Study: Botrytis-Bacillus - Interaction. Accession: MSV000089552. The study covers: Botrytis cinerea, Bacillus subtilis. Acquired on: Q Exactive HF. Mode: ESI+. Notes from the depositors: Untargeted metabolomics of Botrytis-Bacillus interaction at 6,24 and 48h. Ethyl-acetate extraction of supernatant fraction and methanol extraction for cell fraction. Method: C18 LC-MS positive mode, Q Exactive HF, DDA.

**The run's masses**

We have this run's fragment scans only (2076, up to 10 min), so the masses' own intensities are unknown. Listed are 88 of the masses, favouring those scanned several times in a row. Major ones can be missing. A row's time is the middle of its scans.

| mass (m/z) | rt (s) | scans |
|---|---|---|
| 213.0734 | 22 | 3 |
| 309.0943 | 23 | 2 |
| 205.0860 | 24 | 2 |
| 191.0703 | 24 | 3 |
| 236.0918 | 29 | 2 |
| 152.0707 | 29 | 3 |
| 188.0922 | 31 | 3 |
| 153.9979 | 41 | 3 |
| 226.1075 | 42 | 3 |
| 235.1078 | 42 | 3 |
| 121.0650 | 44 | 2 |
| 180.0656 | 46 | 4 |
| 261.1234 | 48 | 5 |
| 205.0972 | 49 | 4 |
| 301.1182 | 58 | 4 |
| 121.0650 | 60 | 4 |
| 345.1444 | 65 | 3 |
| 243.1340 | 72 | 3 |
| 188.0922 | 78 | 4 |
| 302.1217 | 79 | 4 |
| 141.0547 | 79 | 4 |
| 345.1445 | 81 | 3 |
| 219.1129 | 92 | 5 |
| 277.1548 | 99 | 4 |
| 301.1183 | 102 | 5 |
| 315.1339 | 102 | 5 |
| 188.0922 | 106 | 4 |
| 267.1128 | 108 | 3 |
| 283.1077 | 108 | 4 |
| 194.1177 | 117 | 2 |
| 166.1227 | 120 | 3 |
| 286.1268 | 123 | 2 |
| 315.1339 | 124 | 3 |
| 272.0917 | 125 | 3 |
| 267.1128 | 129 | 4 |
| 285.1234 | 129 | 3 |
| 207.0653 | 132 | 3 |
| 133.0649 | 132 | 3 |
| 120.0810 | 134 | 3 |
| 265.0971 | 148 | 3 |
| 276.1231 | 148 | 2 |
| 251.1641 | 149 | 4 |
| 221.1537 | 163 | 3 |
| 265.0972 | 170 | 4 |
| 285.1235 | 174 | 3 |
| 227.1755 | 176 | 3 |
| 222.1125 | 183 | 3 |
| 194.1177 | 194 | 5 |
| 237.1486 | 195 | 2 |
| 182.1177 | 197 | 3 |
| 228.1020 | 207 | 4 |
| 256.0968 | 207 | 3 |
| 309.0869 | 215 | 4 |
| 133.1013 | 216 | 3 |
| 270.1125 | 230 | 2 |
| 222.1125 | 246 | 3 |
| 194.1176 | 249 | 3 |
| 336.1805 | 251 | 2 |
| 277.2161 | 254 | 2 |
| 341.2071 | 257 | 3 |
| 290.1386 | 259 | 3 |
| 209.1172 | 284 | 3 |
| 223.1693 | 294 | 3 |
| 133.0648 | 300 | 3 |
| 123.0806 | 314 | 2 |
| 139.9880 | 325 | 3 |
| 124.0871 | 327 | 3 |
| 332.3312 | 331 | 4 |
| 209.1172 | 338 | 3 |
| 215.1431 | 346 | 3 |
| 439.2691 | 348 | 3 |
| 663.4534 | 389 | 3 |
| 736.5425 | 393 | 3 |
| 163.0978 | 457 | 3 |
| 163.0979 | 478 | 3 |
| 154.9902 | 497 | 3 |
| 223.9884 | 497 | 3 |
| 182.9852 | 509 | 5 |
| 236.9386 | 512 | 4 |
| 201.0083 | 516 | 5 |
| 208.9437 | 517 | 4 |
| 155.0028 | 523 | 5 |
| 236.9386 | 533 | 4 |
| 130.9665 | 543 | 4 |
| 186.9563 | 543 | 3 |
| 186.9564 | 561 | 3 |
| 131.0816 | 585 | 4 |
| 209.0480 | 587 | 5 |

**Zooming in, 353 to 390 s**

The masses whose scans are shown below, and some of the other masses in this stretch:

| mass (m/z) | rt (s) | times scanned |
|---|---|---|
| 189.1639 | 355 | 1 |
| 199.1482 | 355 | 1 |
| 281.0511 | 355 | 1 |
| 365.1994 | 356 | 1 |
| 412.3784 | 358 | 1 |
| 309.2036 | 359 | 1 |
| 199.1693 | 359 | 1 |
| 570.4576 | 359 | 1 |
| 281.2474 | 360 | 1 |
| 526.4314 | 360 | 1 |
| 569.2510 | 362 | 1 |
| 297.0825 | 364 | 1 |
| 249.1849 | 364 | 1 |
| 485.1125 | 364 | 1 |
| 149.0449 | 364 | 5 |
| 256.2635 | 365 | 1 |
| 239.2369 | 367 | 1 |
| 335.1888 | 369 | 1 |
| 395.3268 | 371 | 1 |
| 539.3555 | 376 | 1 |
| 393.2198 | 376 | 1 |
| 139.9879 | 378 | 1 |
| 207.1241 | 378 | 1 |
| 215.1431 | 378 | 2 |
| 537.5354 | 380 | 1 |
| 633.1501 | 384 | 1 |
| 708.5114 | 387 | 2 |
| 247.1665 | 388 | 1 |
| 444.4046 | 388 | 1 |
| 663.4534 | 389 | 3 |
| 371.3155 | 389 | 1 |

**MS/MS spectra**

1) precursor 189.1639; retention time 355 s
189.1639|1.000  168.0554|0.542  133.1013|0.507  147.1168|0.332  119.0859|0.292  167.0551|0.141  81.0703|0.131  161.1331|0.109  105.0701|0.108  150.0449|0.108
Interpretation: Composition C14H21+; not identified further. Estimated probability 1.00.

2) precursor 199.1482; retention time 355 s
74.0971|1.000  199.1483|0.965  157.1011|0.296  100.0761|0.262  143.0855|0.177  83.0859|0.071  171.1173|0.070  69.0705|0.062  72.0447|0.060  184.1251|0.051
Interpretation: Tentative composition C15H19+.

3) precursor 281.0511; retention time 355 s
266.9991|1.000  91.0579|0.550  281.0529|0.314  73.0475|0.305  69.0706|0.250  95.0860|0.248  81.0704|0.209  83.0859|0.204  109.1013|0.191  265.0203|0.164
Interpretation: Likely siloxane background ion. Estimated probability 0.95.

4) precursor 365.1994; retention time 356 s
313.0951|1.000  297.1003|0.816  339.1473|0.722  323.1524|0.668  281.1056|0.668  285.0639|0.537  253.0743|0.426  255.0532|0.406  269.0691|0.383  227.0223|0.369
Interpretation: Reads as iron adduct ion (FeC16H37O5+). Estimated probability 0.78.

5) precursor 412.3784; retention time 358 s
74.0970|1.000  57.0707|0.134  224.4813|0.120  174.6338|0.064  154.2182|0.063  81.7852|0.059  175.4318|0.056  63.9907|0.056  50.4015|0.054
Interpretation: Tentative composition C25H50NO3+. Estimated probability 0.89.
Candidates for C25H49NO3 [M+H]+, with the chance of each: CC(C)(C)NC(C)(C)CCOC(C)(C)C(=O)C(C)(C)CC(C)(C)C(=O)C(C)(C)C (0.14); something else (0.86)

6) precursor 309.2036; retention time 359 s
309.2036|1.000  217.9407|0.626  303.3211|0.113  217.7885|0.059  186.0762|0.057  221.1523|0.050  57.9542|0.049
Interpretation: Tentative composition C16H30NaO4+. A better scan would help confirm this.

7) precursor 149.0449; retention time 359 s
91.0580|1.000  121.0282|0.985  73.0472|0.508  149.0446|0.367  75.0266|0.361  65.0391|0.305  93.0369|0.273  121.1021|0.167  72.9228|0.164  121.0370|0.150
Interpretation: Unknown.

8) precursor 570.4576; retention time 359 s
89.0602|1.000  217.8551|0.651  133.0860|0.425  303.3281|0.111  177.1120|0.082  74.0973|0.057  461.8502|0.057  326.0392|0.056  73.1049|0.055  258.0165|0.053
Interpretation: Peaks explained: 177.1120 C8H17O4+, 133.0860 C6H13O3+, 89.0602 C4H9O2+. Tentative composition C29H64NO9+. Estimated probability 0.63.

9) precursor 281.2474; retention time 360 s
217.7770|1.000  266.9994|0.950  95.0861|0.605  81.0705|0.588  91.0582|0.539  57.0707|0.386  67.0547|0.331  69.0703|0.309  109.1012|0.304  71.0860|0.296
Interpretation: Fragments: 95.0861 C7H11+, 81.0705 C6H9+, 67.0547 C5H7+, 57.0707 C4H9+. Composition C18H33O2+; not identified further. Estimated probability 1.00. Likely class: Fatty Acyls.

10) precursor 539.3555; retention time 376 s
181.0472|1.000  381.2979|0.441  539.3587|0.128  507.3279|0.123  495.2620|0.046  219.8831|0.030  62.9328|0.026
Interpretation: Composition C28H52NaO8+; not identified further. Estimated probability 0.94.

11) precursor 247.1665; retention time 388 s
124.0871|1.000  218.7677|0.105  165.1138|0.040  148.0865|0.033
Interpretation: Composition C12H19N6+; not identified further. Estimated probability 0.98.

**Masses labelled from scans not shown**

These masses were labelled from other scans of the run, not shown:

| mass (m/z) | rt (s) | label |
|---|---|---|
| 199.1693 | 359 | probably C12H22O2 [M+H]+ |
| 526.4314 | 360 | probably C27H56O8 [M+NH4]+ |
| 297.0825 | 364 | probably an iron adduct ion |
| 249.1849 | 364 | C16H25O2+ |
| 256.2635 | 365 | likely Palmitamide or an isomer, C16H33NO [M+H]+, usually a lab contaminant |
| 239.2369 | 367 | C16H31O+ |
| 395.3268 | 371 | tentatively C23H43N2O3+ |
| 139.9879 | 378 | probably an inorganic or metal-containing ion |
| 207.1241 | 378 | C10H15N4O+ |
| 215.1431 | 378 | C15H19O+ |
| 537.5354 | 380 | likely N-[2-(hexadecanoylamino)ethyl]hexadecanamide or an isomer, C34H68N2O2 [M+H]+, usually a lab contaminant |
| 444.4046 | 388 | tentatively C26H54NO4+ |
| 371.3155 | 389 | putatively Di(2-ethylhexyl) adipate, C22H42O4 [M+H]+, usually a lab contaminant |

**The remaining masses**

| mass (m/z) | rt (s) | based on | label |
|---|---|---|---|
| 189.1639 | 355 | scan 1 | C14H21+ |
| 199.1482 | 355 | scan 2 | tentatively C15H19+ |
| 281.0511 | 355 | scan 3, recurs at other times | probably a siloxane background ion (perhaps background, or a peak's tail) |
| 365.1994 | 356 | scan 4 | probably an iron adduct ion |
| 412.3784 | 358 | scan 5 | tentatively C25H50NO3+ |
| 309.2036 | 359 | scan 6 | tentatively C16H30NaO4+ |
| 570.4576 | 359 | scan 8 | tentatively C29H64NO9+ |
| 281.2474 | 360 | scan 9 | C18H33O2+ |
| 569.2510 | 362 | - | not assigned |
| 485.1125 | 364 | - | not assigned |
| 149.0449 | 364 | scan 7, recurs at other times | not assigned (perhaps background, or a peak's tail) |
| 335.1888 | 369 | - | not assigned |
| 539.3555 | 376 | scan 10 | C28H52NaO8+ |
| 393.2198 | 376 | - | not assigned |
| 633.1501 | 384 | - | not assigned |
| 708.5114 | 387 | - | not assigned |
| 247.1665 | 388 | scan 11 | C12H19N6+ |
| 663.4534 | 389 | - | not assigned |